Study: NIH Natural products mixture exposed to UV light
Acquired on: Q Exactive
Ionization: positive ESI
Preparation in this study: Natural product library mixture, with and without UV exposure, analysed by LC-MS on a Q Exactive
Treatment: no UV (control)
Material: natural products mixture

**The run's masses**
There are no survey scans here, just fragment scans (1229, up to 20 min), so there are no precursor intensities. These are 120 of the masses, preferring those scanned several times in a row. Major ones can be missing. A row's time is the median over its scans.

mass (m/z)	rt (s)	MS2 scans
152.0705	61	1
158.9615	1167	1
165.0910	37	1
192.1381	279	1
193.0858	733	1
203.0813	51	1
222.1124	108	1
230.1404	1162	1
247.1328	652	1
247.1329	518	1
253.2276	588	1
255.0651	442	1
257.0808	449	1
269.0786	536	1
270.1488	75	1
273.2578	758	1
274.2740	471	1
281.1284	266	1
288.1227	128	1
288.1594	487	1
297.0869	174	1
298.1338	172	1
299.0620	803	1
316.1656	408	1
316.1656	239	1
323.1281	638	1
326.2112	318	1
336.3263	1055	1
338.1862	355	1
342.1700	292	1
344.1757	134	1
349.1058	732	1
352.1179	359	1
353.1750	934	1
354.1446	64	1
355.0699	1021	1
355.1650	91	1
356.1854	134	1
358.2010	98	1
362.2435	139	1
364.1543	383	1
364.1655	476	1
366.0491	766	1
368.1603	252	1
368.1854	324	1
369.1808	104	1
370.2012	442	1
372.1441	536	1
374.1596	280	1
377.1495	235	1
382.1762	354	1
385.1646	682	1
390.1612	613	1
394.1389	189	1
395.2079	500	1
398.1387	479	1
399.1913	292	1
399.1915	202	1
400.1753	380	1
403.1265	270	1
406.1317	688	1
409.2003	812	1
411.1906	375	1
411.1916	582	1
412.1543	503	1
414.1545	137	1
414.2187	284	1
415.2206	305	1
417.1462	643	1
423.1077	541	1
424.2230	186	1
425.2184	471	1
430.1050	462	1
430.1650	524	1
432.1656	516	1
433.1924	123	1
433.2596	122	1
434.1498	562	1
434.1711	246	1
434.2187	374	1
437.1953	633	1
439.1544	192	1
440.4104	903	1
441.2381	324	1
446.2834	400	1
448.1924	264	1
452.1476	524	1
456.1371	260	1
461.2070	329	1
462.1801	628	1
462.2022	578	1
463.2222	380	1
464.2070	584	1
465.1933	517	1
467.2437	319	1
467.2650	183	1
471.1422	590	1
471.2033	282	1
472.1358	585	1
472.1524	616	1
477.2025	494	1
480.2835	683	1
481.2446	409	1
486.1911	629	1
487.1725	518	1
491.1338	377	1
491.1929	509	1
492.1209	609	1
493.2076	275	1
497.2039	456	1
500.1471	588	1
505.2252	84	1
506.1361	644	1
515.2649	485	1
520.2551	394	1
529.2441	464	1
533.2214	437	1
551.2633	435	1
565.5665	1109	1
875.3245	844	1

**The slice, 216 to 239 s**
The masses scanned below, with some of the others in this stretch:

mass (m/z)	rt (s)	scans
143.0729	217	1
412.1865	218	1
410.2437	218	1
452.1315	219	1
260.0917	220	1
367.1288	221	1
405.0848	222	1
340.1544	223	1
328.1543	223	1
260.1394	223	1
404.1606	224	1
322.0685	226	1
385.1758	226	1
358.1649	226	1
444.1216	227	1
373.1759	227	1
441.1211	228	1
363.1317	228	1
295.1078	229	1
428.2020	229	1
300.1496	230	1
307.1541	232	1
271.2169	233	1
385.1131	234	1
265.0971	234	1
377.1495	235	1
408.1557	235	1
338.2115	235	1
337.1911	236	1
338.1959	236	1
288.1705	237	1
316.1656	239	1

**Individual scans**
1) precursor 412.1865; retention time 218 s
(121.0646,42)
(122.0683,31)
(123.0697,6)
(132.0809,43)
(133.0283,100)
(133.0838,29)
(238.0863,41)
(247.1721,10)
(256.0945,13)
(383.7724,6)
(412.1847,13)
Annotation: Ranked ion formulas (unconfirmed): C22H26N3O5+, score 0.87. If right, neutral C22H25N3O5, [M+H]+. If C22H26N3O5+: fragments: 238.0863 C15H12NO2+, 133.0283 C8H5O2+, 132.0809 C9H10N+, 121.0646 C8H9O+. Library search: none.

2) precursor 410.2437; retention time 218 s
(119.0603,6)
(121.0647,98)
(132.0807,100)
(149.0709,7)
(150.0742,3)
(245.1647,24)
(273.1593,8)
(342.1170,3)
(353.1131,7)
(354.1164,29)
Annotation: Ion C24H32N3O3+, likely [M+H]+ of C24H31N3O3; structure open.
Annotated peaks: 273.1593 C16H21N2O2+ (loss of C8H11NO) | 245.1647 C15H21N2O+ (loss of C9H11NO2) | 149.0709 C8H9N2O+ | 132.0807 C9H10N+ | 121.0647 C8H9O+ | 119.0603 C7H7N2+
Ranked candidates for C24H31N3O3 [M+H]+: COc1ccc(CNC(=O)C(CC(C)C)NC(=O)C2Cc3ccccc3CN2)cc1, p=0.07 | CCC(C)C(NC(=O)C1Cc2ccccc2CN1)C(=O)NCc1ccc(OC)cc1, p=0.03 | something else, p=0.90

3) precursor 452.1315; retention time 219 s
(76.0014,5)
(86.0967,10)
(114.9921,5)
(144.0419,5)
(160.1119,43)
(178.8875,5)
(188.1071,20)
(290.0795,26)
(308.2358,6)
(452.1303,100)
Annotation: Neutral losses: C6H10O5 to 290.0795. Low-mass fragments fit 160.1119 C11H14N+, 86.0967 C5H12N+. Ranked ion formulas (unconfirmed): C19H27KNO9+, score 0.23. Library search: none.

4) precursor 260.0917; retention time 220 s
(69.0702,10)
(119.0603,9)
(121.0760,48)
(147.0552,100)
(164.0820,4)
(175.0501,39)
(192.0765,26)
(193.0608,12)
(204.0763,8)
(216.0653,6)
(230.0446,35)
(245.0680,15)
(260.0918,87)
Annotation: Low-mass fragments fit 121.0760 C7H9N2+, 119.0603 C7H7N2+, 69.0702 C5H9+. No confident formula. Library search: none.

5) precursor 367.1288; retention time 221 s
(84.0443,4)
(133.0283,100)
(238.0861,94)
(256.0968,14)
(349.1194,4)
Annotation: [M+H]+ of C20H18N2O5; probably COc1cccc(NC(=O)C2CCC(=O)N2C2OC(=O)c3ccccc32)c1 or a near isomer.
Annotated peaks: 256.0968 C15H14NO3+ (loss of C5H5NO2) | 238.0861 C15H12NO2+ (loss of C5H7NO3) | 133.0283 C8H5O2+ | 84.0443 C4H6NO+
Ranked candidates for C20H18N2O5 [M+H]+: COc1cccc(NC(=O)C2CCC(=O)N2C2OC(=O)c3ccccc32)c1, p=0.08 | COc1ccc(NC(=O)C2CCC(=O)N2C2OC(=O)c3ccccc32)cc1, p=0.03 | something else, p=0.89

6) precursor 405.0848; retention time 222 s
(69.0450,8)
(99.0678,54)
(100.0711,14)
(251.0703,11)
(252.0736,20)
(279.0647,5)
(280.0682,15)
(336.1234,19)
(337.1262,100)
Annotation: Appears at about the same time as scan 5, and the two masses fit one molecule, C20H18N2O5, as [M+H]+ there and [M+K]+ here. So this ion is probably C20H18KN2O5+.

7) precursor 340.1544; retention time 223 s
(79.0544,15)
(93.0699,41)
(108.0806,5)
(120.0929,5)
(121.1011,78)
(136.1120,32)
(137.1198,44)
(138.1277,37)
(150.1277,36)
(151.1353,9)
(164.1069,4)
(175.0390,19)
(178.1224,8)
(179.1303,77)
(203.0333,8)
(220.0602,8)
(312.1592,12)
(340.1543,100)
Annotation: Composition C20H22NO4+; not identified further. Class: Coumarins and derivatives.
Annotated peaks: 340.1543 precursor | 312.1592 C19H22NO3+ (loss of CO) | 220.0602 C11H10NO4+ (loss of C9H12) | 203.0333 C11H7O4+ (loss of C9H15N) | 179.1303 C11H17NO+• | 178.1224 C11H16NO+ (loss of C9H6O3) | 175.0390 C10H7O3+ (loss of C10H15NO) | 164.1069 C10H14NO+ (loss of C10H8O3) | 150.1277 C10H16N+ (loss of C10H6O4) | 138.1277 C9H16N+ | 136.1120 C9H14N+ | 121.1011 C9H13+ | 108.0806 C7H10N+ | 93.0699 C7H9+ | 79.0544 C6H7+

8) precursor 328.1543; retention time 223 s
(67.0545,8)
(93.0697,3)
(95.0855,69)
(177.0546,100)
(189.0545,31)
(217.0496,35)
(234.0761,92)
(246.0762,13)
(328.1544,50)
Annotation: Tentatively Cc1cc(=O)oc2cc(OCC(=O)NCCCOCC3CC3)ccc12 or a related isomer (C19H23NO5, [M+H-H2O]+). Class: Coumarins and derivatives.
Annotated peaks: 328.1544 precursor | 246.0762 C13H12NO4+ (loss of C6H10) | 234.0761 C12H12NO4+ (loss of C7H10) | 217.0496 C12H9O4+ (loss of C7H13N) | 189.0545 C11H9O3+ (loss of C8H13NO) | 177.0546 C10H9O3+ (loss of C9H13NO) | 95.0855 C7H11+ | 67.0545 C5H7+

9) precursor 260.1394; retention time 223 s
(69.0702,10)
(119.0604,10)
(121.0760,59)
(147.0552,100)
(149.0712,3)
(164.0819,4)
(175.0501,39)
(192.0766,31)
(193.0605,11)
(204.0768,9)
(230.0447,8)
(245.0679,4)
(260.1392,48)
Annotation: Ion C14H18N3O2+, likely [M+H]+ of C14H17N3O2; structure open.
Annotated peaks: 260.1392 precursor | 204.0768 C10H10N3O2+ (loss of C4H8) | 192.0766 C9H10N3O2+ (loss of C5H8) | 175.0501 C9H7N2O2+ (loss of C5H11N) | 164.0819 C8H10N3O+ (loss of C6H8O) | 147.0552 C8H7N2O+ (loss of C6H11NO) | 121.0760 C7H9N2+ (loss of C7H9NO2) | 119.0604 C7H7N2+ (loss of C7H11NO2) | 69.0702 C5H9+ (loss of C9H9N3O2)

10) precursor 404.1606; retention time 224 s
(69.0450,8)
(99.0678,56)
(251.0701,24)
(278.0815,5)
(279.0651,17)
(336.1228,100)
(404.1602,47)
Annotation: [M+H]+ of C23H21N3O4: O=C(COc1ccc2c(-c3ccccc3)cc(=O)oc2c1)NCCCn1ccnc1, or an isomer much like it.
Annotated peaks: 404.1602 precursor | 336.1228 C20H18NO4+ (loss of C3H4N2) | 279.0651 C17H11O4+ (loss of C6H11N3) | 278.0815 C17H12NO3+ (loss of C6H10N2O) | 251.0701 C16H11O3+ (loss of C7H11N3O) | 69.0450 C3H5N2+
Ranked candidates for C23H21N3O4 [M+H]+: O=C(COc1ccc2c(-c3ccccc3)cc(=O)oc2c1)NCCCn1ccnc1, p=0.18 | O=C(COc1ccc2c(=O)c(-c3ccccc3)coc2c1)NCCCn1ccnc1, p=0.05 | something else, p=0.77

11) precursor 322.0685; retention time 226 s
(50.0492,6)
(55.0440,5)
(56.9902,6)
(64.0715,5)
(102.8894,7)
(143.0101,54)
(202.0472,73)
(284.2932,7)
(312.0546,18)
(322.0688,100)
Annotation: Ion formula probably C16H13NNaO5+.
Annotated peaks: 322.0688 precursor | 202.0472 C9H9NNaO3+ (loss of C7H4O2) | 143.0101 C7H4NaO2+ (loss of C9H9NO3)

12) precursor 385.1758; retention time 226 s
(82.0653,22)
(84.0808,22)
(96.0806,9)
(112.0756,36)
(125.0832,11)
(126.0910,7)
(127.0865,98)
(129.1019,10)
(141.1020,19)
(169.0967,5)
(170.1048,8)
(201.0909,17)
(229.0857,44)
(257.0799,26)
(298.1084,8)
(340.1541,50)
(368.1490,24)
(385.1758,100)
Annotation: Ion C21H25N2O5+, likely [M+H]+ of C21H24N2O5; structure open. Class: Coumarins and derivatives.
Annotated peaks: 385.1758 precursor | 368.1490 C21H22NO5+ (loss of NH3) | 340.1541 C20H22NO4+ (loss of CH3NO) | 257.0799 C15H13O4+ (loss of C6H12N2O) | 229.0857 C14H13O3+ (loss of C7H12N2O2) | 201.0909 C13H13O2+ (loss of C8H12N2O3) | 169.0967 C8H13N2O2+ | 141.1020 C7H13N2O+ | 129.1019 C6H13N2O+ | 127.0865 C6H11N2O+ | 126.0910 C7H12NO+ | 112.0756 C6H10NO+ | 96.0806 C6H10N+ | 84.0808 C5H10N+ | 82.0653 C5H8N+
Ranked candidates for C21H24N2O5 [M+H]+: Cc1c(OCC(=O)N2CCC(C(N)=O)CC2)ccc2c3c(c(=O)oc12)CCC3, p=0.21 | NC(=O)C1CCN(C(=O)COc2ccc3c4c(c(=O)oc3c2)CCCC4)CC1, p=0.20 | something else, p=0.59

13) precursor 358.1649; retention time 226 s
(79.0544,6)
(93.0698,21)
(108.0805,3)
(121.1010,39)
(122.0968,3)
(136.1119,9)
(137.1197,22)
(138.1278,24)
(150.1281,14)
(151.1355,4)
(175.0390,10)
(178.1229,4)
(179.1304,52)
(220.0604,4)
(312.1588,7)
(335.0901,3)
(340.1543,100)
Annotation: Composition C20H24NO5+; not identified further. Class: Coumarins and derivatives.
Annotated peaks: 340.1543 C20H22NO4+ (loss of H2O) | 312.1588 C19H22NO3+ (loss of CH2O2) | 179.1304 C11H17NO+• | 178.1229 C11H16NO+ (loss of C9H8O4) | 175.0390 C10H7O3+ (loss of C10H17NO2) | 150.1281 C10H16N+ | 138.1278 C9H16N+ | 136.1119 C9H14N+ | 121.1010 C9H13+ | 93.0698 C7H9+ | 79.0544 C6H7+

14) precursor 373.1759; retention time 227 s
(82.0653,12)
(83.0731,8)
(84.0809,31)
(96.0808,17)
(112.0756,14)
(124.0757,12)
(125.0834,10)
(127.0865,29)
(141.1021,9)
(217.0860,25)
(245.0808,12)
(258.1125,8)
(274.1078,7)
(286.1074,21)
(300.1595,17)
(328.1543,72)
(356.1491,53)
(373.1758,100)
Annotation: Composition C20H25N2O5+; not identified further. Class: Coumarins and derivatives.
Annotated peaks: 373.1758 precursor | 356.1491 C20H22NO5+ (loss of NH3) | 328.1543 C19H22NO4+ (loss of CH3NO) | 300.1595 C18H22NO3+ (loss of C2H3NO2) | 286.1074 C16H16NO4+ (loss of C4H9NO) | 274.1078 C15H16NO4+ (loss of C5H9NO) | 258.1125 C15H16NO3+ (loss of C5H9NO2) | 245.0808 C14H13O4+ (loss of C6H12N2O) | 217.0860 C13H13O3+ (loss of C7H12N2O2) | 141.1021 C7H13N2O+ | 127.0865 C6H11N2O+ | 124.0757 C7H10NO+ | 112.0756 C6H10NO+ | 96.0808 C6H10N+ | 84.0809 C5H10N+ | 82.0653 C5H8N+

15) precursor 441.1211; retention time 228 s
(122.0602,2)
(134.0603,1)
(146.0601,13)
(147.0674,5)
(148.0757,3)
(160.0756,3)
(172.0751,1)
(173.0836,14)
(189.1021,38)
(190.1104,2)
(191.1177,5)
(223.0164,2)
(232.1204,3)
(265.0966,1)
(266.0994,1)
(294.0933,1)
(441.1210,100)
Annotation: [M+H]+ of C23H21ClN2O5; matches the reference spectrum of Cc1cc(=O)oc2cc(OCC(=O)N3CC4CC(C3)c3cccc(=O)n3C4)c(Cl)cc12. Class: Lupin alkaloids.
Annotated peaks: 441.1210 precursor | 223.0164 C11H8ClO3+ from *COc1cc2oc(=O)cc(C)c2cc1Cl | 191.1177 C11H15N2O+ from *N1CC2CC(C1)c1cccc(=O)n1C2 | 189.1021 C11H13N2O+ from *N1CC2CC(C1)c1cccc(=O)n1C2 | 173.0836 C8H14ClN2+ | 172.0751 C11H10NO+ | 160.0756 C10H10NO+ | 148.0757 C9H10NO+ | 147.0674 C6H12ClN2+ | 146.0601 C9H8NO+ | 134.0603 C8H8NO+ | 122.0602 C7H8NO+

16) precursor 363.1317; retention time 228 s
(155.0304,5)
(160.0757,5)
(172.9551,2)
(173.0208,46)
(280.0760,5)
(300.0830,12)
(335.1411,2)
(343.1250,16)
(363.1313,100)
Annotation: [M+H]+ of C19H17F3N2O2; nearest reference O=C(c1cccc(C(F)(F)F)c1)N1CC2CC(C1)c1cccc(=O)n1C2, or a close isomer.
Annotated peaks: 363.1313 precursor | 343.1250 C19H17F2N2O2+ (loss of HF) | 300.0830 C17H12F2NO2+ (loss of C2H6FN) | 173.0208 C8H4F3O+ (loss of C11H14N2O) | 160.0757 C10H10NO+

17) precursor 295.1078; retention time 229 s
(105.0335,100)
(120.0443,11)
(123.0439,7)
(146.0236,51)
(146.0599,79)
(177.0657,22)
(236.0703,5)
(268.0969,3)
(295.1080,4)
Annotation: [M+H]+ of C17H14N2O3, probably cyclopenin, CN1C(=O)c2ccccc2N=C(O)C12OC2c1ccccc1. Class: Benzodiazepines.
Annotated peaks: 295.1080 precursor | 236.0703 C15H10NO2+ (loss of C2H5NO) | 177.0657 C9H9N2O2+ (loss of C8H6O) | 146.0599 C9H8NO+ (loss of C8H7NO2) | 123.0439 C7H7O2+ (loss of C10H8N2O) | 120.0443 C7H6NO+ (loss of C10H9NO2) | 105.0335 C7H5O+ benzoyl
Ranked candidates for C17H14N2O3 [M+H]+: cyclopenin, CN1C(=O)c2ccccc2N=C(O)C12OC2c1ccccc1, p=0.81 | something else, p=0.19

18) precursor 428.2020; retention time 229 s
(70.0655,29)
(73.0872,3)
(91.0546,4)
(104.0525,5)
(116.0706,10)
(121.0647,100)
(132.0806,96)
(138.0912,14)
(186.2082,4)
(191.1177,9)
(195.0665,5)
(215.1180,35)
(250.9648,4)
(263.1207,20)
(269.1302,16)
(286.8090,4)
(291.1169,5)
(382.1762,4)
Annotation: Low-mass fragments fit 138.0912 C8H12NO+, 132.0806 C9H10N+, 121.0647 C8H9O+, 116.0706 C5H10NO2+, 70.0655 C4H8N+. No confident formula. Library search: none.

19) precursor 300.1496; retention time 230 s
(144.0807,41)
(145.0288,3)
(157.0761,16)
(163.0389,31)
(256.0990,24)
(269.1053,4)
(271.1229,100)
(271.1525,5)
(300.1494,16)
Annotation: [M+H]+ of C20H17N3; probably 1-quinolin-8-yl-2,3,4,9-tetrahydro-1H-pyrido[3,4-b]indole, c1cnc2c(C3NCCc4c3[nH]c3ccccc43)cccc2c1 or a near isomer. Class: Harmala alkaloids.
Annotated peaks: 300.1494 precursor | 271.1229 C19H15N2+ (loss of CH3N) | 256.0990 C18H12N2+• | 157.0761 C10H9N2+ (loss of C10H9N) | 144.0807 C10H10N+ (loss of C10H8N2)
Ranked candidates for C20H17N3 [M+H]+: 1-quinolin-8-yl-2,3,4,9-tetrahydro-1H-pyrido[3,4-b]indole, c1cnc2c(C3NCCc4c3[nH]c3ccccc43)cccc2c1, p=0.16 | 1-quinolin-2-yl-2,3,4,9-tetrahydro-1H-pyrido[3,4-b]indole, c1ccc2nc(C3NCCc4c3[nH]c3ccccc43)ccc2c1, p=0.06 | something else, p=0.78

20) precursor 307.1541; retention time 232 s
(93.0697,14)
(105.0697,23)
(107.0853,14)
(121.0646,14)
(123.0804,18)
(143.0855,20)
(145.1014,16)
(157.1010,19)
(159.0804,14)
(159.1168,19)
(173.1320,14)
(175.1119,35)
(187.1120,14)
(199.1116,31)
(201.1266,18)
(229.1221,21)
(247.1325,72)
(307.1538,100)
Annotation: Composition C17H23O5+; not identified further.
Annotated peaks: 307.1538 precursor | 247.1325 C15H19O3+ (loss of C2H4O2) | 229.1221 C15H17O2+ (loss of C2H6O3) | 201.1266 C14H17O+ (loss of C3H6O4) | 199.1116 C14H15O+ (loss of C3H8O4) | 187.1120 C13H15O+ (loss of C4H8O4) | 175.1119 C12H15O+ (loss of C5H8O4) | 173.1320 C13H17+ (loss of C4H6O5) | 159.1168 C12H15+ (loss of C5H8O5) | 159.0804 C11H11O+ (loss of C6H12O4) | 157.1010 C12H13+ (loss of C5H10O5) | 145.1014 C11H13+ (loss of C6H10O5) | 143.0855 C11H11+ (loss of C6H12O5) | 123.0804 C8H11O+ (loss of C9H12O4) | 121.0646 C8H9O+ (loss of C9H14O4) | 107.0853 C8H11+ | 105.0697 C8H9+ | 93.0697 C7H9+

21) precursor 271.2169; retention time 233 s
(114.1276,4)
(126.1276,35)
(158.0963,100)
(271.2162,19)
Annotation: Ion C18H27N2+, likely [M+H]+ of C18H26N2; structure open.
Annotated peaks: 271.2162 precursor | 158.0963 C11H12N+ (loss of C7H15N) | 126.1276 C8H16N+ (loss of C10H11N)
Ranked candidates for C18H26N2 [M+H]+: Cc1ccc2[nH]cc(CCN3C(C)CCCC3C)c2c1, p=0.09 | 3-[2-(2,4-diethylazetidin-1-yl)ethyl]-5-methyl-1H-indole, CCC1CC(CC)N1CCc1c[nH]c2ccc(C)cc12, p=0.03 | something else, p=0.88

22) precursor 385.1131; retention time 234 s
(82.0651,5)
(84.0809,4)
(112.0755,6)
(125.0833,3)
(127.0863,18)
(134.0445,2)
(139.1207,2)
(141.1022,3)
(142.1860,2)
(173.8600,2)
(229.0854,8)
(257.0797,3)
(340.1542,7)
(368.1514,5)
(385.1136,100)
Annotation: Low-mass fragments fit 141.1022 C7H13N2O+, 127.0863 C6H11N2O+, 112.0755 C6H10NO+, 84.0809 C5H10N+, 82.0651 C5H8N+. No confident formula. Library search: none.

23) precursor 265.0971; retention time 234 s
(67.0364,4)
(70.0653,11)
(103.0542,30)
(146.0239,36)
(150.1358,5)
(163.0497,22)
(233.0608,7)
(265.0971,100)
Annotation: Composition C16H13N2O2+; not identified further.
Annotated peaks: 265.0971 precursor | 163.0497 C8H7N2O2+ (loss of C8H6) | 103.0542 C8H7+ (loss of C8H6N2O2)

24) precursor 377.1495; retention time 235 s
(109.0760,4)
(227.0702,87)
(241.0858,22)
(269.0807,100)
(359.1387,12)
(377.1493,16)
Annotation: Ion C22H21N2O4+, likely [M+H]+ of C22H20N2O4; structure open. Class: Coumarins and derivatives.
Annotated peaks: 377.1493 precursor | 359.1387 C22H19N2O3+ (loss of H2O) | 269.0807 C16H13O4+ (loss of C6H8N2) | 241.0858 C15H13O3+ (loss of C7H8N2O) | 227.0702 C14H11O3+ (loss of C8H10N2O) | 109.0760 C6H9N2+

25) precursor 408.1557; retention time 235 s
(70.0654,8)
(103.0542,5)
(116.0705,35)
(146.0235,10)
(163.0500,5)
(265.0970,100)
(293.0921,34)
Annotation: [M+H]+ of C22H21N3O5, probably O=C(O)C1CCCN1C(=O)C(Cc1ccccc1)n1c(O)nc2ccccc2c1=O. Class: Carboxylic acids and derivatives.
Annotated peaks: 293.0921 C17H13N2O3+ from *C(=O)C(Cc1ccccc1)n1c(O)nc2ccccc2c1=O | 265.0970 C16H13N2O2+ from *C(Cc1ccccc1)n1c(O)nc2ccccc2c1=O | 163.0500 C8H7N2O2+ from *n1c(O)nc2ccccc2c1=O | 116.0705 C5H10NO2+ from *N1CCCC1C(=O)O | 103.0542 C8H7+ | 70.0654 C4H8N+ pyrrolinium (proline/pyrrolidine immonium)
Ranked candidates for C22H21N3O5 [M+H]+: O=C(O)C1CCCN1C(=O)C(Cc1ccccc1)n1c(O)nc2ccccc2c1=O, p=0.83 | something else, p=0.17

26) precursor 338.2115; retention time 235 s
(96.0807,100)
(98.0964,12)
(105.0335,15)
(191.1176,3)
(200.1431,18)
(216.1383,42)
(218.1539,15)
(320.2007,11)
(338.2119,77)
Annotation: lobeline, C22H27NO2, [M+H]+, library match (level 2). SMILES CN1C(CC(=O)c2ccccc2)CCCC1CC(O)c1ccccc1. Class: Organooxygen compounds.
Annotated peaks: 338.2119 precursor | 320.2007 C22H26NO+ (loss of H2O) | 218.1539 C14H20NO+ (loss of C8H8O) | 216.1383 C14H18NO+ (loss of C8H10O) | 200.1431 C14H18N+ (loss of C8H10O2) | 105.0335 C7H5O+ benzoyl | 98.0964 C6H12N+ | 96.0807 C6H10N+

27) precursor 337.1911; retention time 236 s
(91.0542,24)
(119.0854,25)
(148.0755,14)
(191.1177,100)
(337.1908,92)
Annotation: Composition C21H25N2O2+; not identified further.
Annotated peaks: 337.1908 precursor | 191.1177 C11H15N2O+ (loss of C10H10O) | 148.0755 C9H10NO+ (loss of C12H15NO) | 119.0854 C9H11+ | 91.0542 C7H7+

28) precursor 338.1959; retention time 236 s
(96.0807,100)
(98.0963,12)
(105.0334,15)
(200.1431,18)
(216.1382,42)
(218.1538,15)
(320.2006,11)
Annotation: Ranked ion formulas (unconfirmed): C18H28NO5+, score 0.85. If C18H28NO5+: assigned ions: 218.1538 C14H20NO+, 216.1382 C14H18NO+, 200.1431 C14H18N+, 105.0334 C7H5O+, 98.0963 C6H12N+, 96.0807 C6H10N+. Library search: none.

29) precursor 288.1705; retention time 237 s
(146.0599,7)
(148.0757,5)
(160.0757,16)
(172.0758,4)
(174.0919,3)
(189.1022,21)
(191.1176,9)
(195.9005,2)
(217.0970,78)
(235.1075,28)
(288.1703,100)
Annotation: Composition C16H22N3O2+; not identified further. Class: Lupin alkaloids.
Annotated peaks: 288.1703 precursor | 217.0970 C12H13N2O2+ (loss of C4H9N) | 191.1176 C11H15N2O+ (loss of C5H7NO) | 189.1022 C11H13N2O+ (loss of C5H9NO) | 174.0919 C11H12NO+ (loss of C5H10N2O) | 172.0758 C11H10NO+ (loss of C5H12N2O) | 160.0757 C10H10NO+ (loss of C6H12N2O) | 148.0757 C9H10NO+ (loss of C7H12N2O) | 146.0599 C9H8NO+ (loss of C7H14N2O)

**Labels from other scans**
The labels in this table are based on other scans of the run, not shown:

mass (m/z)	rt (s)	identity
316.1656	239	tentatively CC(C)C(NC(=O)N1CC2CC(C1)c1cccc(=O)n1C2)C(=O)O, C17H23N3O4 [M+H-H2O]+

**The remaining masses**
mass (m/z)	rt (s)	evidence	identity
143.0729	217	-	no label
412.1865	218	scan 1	no label
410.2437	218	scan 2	probably C24H31N3O3 [M+H]+
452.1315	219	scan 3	no label
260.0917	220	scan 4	no label
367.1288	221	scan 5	likely COc1cccc(NC(=O)C2CCC(=O)N2C2OC(=O)c3ccccc32)c1 or an isomer, C20H18N2O5 [M+H]+
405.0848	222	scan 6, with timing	probably [M+K]+ of the molecule that gives 367.1288 (C20H18N2O5)
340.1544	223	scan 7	C20H22NO4+
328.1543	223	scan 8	tentatively Cc1cc(=O)oc2cc(OCC(=O)NCCCOCC3CC3)ccc12 or an isomer, C19H23NO5 [M+H-H2O]+
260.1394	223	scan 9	probably C14H17N3O2 [M+H]+
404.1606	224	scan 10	O=C(COc1ccc2c(-c3ccccc3)cc(=O)oc2c1)NCCCn1ccnc1 or an isomer, C23H21N3O4 [M+H]+
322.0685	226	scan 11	tentatively C16H13NNaO5+
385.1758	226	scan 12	probably C21H24N2O5 [M+H]+
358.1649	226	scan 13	C20H24NO5+
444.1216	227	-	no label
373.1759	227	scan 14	C20H25N2O5+
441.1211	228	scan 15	putatively Cc1cc(=O)oc2cc(OCC(=O)N3CC4CC(C3)c3cccc(=O)n3C4)c(Cl)cc12, C23H21ClN2O5 [M+H]+
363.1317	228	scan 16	tentatively O=C(c1cccc(C(F)(F)F)c1)N1CC2CC(C1)c1cccc(=O)n1C2 or an isomer, C19H17F3N2O2 [M+H]+
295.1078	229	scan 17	likely cyclopenin, C17H14N2O3 [M+H]+
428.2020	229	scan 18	no label
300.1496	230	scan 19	likely 1-quinolin-8-yl-2,3,4,9-tetrahydro-1H-pyrido[3,4-b]indole or an isomer, C20H17N3 [M+H]+
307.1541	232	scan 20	C17H23O5+
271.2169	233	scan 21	probably C18H26N2 [M+H]+
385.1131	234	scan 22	no label
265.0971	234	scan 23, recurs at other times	C16H13N2O2+ (perhaps background, or a peak's tail)
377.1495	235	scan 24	probably C22H20N2O4 [M+H]+
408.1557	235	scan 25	likely O=C(O)C1CCCN1C(=O)C(Cc1ccccc1)n1c(O)nc2ccccc2c1=O, C22H21N3O5 [M+H]+
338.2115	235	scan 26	putatively lobeline, C22H27NO2 [M+H]+
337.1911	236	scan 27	C21H25N2O2+
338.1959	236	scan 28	no label
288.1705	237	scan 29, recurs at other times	C16H22N3O2+ (perhaps background, or a peak's tail)

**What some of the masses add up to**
- At 221 s, 2 masses probably come from one molecule, likely COc1cccc(NC(=O)C2CCC(=O)N2C2OC(=O)c3ccccc32)c1 or an isomer (C20H18N2O5): 367.1288 [M+H]+ and 405.0848 [M+K]+.